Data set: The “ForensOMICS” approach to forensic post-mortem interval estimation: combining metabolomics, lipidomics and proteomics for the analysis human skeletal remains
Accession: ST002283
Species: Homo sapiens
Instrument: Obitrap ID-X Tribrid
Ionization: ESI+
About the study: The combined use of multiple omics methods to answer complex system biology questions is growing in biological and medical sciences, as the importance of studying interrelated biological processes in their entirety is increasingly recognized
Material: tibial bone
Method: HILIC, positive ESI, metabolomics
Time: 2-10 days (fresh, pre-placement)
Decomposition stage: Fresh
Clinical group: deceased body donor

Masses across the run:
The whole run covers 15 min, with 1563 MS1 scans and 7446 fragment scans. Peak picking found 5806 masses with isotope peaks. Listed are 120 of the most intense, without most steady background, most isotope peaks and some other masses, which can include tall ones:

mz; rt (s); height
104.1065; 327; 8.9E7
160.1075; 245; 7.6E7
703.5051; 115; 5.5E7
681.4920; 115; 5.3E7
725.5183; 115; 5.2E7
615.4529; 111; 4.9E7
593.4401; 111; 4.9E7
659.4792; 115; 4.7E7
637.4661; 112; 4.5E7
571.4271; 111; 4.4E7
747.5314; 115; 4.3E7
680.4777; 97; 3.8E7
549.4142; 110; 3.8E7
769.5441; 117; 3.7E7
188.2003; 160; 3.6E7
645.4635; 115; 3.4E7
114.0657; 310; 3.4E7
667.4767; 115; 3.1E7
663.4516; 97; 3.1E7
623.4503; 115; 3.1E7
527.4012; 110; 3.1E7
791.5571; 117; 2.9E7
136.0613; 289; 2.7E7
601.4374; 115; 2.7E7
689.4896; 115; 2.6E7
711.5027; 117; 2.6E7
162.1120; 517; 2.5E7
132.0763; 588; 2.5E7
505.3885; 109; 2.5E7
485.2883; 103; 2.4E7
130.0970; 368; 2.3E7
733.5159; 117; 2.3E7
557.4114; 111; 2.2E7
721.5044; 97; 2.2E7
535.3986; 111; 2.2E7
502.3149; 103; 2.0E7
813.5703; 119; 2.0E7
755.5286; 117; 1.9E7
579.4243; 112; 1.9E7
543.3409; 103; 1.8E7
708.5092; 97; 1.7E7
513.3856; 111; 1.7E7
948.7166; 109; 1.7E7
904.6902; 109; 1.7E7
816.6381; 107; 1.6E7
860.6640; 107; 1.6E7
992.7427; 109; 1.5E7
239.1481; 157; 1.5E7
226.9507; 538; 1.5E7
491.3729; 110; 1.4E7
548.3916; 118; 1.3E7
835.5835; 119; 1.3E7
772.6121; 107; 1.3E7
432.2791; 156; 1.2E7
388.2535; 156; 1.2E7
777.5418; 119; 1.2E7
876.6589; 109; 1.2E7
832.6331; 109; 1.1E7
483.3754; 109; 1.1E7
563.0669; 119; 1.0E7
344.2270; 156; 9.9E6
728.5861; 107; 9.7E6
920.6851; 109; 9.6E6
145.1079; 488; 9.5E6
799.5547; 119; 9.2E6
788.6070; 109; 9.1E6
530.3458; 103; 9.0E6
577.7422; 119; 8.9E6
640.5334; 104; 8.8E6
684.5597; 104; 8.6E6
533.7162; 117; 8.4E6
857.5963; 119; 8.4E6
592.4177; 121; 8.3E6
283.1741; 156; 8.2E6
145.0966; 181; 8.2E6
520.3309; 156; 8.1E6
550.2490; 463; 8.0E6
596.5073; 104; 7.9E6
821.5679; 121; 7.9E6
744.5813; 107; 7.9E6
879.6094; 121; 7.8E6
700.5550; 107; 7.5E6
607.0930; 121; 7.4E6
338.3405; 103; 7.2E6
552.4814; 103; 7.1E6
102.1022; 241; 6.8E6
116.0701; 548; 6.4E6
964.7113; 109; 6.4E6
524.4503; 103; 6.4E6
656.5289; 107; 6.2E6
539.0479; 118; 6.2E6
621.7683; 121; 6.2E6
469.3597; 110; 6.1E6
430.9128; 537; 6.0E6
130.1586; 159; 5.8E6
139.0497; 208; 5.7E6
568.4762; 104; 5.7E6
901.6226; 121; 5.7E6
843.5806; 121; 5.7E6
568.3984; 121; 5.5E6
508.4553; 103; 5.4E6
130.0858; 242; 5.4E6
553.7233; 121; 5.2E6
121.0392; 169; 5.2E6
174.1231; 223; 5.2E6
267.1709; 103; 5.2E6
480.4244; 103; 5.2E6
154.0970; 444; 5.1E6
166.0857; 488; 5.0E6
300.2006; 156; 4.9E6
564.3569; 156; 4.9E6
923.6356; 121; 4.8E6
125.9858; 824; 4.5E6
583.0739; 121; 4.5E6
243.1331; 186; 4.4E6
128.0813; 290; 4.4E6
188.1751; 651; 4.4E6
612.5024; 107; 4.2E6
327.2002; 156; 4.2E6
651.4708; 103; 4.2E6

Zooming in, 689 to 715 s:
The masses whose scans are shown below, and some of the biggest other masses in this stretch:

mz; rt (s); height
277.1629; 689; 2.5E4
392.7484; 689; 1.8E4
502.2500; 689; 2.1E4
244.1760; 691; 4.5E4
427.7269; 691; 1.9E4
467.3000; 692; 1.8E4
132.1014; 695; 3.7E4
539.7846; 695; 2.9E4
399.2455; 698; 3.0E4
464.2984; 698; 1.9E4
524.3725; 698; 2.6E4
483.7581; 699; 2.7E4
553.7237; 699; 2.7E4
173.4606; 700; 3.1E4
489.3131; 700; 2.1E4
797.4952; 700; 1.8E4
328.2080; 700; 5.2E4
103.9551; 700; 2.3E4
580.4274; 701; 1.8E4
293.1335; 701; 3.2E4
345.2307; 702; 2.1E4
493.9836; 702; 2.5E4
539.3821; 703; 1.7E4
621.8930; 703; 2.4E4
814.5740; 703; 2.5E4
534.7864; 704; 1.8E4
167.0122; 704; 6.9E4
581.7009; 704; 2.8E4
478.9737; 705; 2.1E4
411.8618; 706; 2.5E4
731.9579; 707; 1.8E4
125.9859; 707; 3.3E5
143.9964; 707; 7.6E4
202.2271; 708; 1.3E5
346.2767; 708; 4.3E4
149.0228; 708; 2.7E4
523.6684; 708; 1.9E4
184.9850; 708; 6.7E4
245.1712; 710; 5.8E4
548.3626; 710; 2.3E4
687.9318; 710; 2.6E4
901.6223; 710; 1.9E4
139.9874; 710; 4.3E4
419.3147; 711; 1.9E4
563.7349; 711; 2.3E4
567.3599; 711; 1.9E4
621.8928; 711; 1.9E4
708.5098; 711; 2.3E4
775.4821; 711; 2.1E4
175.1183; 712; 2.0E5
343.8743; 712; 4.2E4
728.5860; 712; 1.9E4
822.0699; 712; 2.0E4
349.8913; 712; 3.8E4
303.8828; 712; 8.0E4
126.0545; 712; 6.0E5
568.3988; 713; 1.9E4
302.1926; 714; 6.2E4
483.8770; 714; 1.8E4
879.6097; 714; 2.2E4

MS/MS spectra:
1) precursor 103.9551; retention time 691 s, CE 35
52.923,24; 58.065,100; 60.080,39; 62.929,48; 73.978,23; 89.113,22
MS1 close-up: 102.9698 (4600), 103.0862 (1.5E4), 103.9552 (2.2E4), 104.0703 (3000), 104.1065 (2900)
Unassigned.

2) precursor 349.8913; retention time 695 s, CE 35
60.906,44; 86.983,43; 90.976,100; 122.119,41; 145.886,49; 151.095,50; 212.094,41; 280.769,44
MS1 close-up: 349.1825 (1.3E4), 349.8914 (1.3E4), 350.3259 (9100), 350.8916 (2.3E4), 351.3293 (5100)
Reads as inorganic or metal-containing ion. The spectrum may be mixed.

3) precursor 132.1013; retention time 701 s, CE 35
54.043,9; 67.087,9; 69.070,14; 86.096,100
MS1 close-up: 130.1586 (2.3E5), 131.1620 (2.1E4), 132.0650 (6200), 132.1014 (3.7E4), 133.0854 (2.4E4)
Ion C6H14NO2+, likely [M+H]+ of C6H13NO2; structure open.
Annotated peaks: 69.070: C5H9+; 86.096: C5H12N+

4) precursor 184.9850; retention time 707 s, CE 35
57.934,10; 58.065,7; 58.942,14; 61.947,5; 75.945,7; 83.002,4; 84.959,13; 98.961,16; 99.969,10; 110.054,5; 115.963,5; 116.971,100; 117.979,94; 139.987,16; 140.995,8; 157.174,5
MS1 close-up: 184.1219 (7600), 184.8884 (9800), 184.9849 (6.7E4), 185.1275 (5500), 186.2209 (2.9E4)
Reads as inorganic or metal-containing ion.

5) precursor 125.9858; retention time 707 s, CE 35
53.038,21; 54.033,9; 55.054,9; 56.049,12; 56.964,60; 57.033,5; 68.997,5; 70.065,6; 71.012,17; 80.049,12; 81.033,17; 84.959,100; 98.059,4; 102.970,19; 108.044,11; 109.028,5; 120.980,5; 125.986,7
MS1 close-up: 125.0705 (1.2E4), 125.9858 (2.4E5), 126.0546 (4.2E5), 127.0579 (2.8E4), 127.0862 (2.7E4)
Likely calcium adduct ion: CaC3H4NO2+. The spectrum may be mixed.

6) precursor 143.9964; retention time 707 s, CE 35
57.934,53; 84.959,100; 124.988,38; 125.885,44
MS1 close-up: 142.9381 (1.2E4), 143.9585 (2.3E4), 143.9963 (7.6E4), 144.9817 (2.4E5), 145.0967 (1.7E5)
Reads as inorganic or metal-containing ion.

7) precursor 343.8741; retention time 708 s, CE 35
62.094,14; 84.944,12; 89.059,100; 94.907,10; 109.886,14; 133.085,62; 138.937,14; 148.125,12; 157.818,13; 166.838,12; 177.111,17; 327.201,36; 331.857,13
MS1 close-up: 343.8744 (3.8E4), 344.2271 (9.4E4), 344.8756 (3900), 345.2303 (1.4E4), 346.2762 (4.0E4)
Unknown. The spectrum may be mixed.

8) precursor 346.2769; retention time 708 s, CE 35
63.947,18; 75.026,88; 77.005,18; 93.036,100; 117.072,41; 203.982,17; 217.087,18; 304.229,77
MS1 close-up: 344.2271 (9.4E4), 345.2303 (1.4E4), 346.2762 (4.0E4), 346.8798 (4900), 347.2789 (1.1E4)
Mass differences fit C3H6 to 304.229. Tentative formulas, best first: C19H40NO2S+ 0.09.

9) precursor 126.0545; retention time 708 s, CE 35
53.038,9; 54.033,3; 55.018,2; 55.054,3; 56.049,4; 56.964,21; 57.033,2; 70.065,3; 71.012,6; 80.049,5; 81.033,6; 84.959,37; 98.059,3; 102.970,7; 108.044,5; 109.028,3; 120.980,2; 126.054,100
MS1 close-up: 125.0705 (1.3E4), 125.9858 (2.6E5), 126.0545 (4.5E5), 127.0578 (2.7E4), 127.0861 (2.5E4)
Ion C6H8NO2+, likely [M+H]+ of C6H7NO2; structure open.

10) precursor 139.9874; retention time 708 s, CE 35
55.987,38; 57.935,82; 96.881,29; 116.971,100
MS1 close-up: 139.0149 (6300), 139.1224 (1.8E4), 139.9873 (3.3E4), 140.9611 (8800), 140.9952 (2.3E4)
Reads as inorganic or metal-containing ion.

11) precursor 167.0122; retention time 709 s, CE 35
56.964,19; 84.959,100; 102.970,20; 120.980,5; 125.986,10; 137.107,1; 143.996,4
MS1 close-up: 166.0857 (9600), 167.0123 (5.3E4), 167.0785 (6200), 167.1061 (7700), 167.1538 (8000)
Reads as inorganic or metal-containing ion.

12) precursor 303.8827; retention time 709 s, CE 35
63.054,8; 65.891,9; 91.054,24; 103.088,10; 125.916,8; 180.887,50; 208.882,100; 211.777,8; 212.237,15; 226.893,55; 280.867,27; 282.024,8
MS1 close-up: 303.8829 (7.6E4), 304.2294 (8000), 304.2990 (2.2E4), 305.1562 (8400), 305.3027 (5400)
Reads as inorganic or metal-containing ion.

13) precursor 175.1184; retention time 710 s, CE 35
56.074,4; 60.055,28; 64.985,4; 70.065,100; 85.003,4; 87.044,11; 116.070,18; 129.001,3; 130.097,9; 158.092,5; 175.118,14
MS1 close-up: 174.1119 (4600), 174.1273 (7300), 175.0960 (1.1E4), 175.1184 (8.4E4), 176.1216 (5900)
Arginine, C6H14N4O2, [M+H]+, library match (level 2). SMILES N=C(N)NCCCC(N)C(=O)O.
Annotated peaks: 70.065: C4H8N+; 116.070: C5H10NO2+ (*CCCC(N)C(=O)O); 130.097: C5H12N3O+; 158.092: C6H12N3O2+; 175.118: C6H15N4O2+ precursor

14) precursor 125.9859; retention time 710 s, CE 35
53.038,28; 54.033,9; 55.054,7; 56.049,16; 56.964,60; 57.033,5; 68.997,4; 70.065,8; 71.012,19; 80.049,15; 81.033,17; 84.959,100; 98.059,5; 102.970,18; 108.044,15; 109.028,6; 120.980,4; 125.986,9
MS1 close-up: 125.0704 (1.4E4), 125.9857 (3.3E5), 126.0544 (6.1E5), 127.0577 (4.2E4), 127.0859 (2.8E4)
Likely calcium adduct ion: CaC3H4NO2+. The spectrum may be mixed.

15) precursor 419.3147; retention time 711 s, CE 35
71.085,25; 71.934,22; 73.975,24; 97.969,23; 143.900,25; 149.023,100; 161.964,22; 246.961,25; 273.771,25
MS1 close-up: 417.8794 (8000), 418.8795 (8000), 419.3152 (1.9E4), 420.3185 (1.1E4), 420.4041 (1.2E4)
Tentatively Diisononyl phthalate, CC(C)CCCCCCOC(=O)c1ccccc1C(=O)OCCCCCCC(C)C or a related isomer (C26H42O4, [M+H]+). Some main peaks are unassigned, so the spectrum may be mixed.

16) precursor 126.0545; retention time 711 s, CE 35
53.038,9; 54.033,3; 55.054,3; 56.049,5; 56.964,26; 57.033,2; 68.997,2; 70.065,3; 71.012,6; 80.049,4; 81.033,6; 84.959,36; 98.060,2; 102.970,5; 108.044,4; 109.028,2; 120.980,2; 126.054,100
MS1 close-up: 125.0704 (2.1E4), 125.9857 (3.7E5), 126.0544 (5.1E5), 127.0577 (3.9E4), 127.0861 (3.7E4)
Ion C6H8NO2+, likely [M+H]+ of C6H7NO2; structure open.

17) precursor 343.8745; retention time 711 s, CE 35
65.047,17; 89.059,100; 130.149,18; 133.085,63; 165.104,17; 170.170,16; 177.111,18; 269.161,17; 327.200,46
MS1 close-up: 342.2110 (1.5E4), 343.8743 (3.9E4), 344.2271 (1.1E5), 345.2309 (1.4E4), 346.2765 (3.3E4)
Unassigned. The spectrum may be mixed.

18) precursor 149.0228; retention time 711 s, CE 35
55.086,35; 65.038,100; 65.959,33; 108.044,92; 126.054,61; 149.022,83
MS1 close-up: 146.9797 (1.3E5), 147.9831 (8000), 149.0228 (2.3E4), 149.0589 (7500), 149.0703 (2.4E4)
Composition C8H5O3+; not identified further. Possibly formed in the source. The spectrum may be mixed.

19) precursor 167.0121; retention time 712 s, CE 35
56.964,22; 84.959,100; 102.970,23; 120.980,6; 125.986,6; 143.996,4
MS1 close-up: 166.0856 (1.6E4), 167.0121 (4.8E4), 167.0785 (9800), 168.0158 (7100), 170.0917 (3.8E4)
Likely calcium adduct ion: CaC5H7N2O2+.

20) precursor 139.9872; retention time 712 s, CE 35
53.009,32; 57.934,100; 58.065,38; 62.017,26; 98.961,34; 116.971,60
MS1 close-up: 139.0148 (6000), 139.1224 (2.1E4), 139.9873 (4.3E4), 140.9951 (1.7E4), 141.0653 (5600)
Reads as inorganic or metal-containing ion. A better scan would help confirm this.

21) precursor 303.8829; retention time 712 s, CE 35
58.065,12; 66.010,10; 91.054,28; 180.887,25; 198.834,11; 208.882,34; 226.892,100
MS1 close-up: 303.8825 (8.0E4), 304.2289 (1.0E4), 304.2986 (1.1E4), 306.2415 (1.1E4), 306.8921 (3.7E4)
Reads as inorganic or metal-containing ion.

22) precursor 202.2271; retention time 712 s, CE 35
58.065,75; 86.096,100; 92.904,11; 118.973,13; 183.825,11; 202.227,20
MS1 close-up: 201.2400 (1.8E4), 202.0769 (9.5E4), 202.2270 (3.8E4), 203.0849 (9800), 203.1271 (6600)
Ion C11H28N3+, likely [M+H]+ of C11H27N3; structure open. The spectrum may be mixed.
Annotated peaks: 58.065: C3H8N+; 86.096: C5H12N+; 202.227: C11H28N3+ precursor
Possible structures for C11H27N3 [M+H]+ (probability): 2,6,10-Trimethyl-2,6,10-triazaundecane, CN(C)CCCN(C)CCCN(C)C (0.43); N-ethyl-n-[3-(propylamino)propyl]propane-1,3-diamine, CCCNCCCNCCCNCC (0.05); N'-[3-(dimethylamino)propyl]-N'-methylpentane-1,5-diamine, CN(C)CCCN(C)CCCCCN (0.03); something else (0.49)

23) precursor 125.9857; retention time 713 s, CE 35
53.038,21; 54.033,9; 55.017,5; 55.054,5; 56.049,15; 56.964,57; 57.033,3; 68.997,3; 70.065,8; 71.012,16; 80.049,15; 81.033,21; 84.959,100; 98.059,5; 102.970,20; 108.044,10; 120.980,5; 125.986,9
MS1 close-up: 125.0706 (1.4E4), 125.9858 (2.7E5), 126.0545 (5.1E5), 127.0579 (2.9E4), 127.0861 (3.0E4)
Likely calcium adduct ion: CaC3H4NO2+. The spectrum may be mixed.

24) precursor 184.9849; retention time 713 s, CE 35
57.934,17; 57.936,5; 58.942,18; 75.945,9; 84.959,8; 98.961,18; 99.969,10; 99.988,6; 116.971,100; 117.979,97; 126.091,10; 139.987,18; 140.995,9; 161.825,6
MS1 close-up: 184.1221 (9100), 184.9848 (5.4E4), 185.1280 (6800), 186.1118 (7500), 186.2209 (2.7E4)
Reads as inorganic or metal-containing ion.

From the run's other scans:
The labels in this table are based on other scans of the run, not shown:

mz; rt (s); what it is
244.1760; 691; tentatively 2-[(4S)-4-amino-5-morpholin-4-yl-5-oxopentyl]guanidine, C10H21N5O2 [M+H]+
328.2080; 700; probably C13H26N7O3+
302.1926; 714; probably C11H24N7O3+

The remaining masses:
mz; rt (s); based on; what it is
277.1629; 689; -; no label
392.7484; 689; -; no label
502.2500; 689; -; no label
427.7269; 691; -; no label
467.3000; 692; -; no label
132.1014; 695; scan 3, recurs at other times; probably C6H13NO2 [M+H]+ (perhaps background, or a peak's tail)
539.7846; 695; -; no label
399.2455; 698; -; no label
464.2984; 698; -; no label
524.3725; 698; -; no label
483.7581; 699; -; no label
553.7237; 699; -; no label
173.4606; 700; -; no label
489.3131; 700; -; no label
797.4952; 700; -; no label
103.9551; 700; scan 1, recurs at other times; no label (perhaps background, or a peak's tail)
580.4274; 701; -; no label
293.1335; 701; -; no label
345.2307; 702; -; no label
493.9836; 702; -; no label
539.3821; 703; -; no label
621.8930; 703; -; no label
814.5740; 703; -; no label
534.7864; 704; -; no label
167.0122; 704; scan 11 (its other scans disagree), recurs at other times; probably an inorganic or metal-containing ion (perhaps background, or a peak's tail)
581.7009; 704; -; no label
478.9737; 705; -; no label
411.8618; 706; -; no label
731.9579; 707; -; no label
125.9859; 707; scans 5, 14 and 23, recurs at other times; probably a calcium adduct ion (perhaps background, or a peak's tail)
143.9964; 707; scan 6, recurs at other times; probably an inorganic or metal-containing ion (perhaps background, or a peak's tail)
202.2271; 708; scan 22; probably C11H27N3 [M+H]+ (the spectrum may be mixed)
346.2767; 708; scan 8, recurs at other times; no label (perhaps background, or a peak's tail)
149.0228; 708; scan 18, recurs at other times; probably C8H5O3+ (the spectrum may be mixed) (perhaps background, or a peak's tail)
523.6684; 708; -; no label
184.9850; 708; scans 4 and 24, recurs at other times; probably an inorganic or metal-containing ion (perhaps background, or a peak's tail)
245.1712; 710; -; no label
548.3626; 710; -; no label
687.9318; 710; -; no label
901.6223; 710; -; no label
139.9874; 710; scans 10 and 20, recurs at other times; probably an inorganic or metal-containing ion (perhaps background, or a peak's tail)
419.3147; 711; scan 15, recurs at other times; tentatively Diisononyl phthalate or an isomer, C26H42O4 [M+H]+ (the spectrum may be mixed), usually a lab contaminant (perhaps background, or a peak's tail)
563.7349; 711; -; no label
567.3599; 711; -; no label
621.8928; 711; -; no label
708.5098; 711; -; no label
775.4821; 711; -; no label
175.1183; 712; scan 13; putatively Arginine, C6H14N4O2 [M+H]+
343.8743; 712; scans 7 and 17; no label
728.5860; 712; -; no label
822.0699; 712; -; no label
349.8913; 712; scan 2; probably an inorganic or metal-containing ion
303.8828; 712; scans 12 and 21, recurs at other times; probably an inorganic or metal-containing ion (perhaps background, or a peak's tail)
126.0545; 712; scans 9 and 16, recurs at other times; probably C6H7NO2 [M+H]+ (perhaps background, or a peak's tail)
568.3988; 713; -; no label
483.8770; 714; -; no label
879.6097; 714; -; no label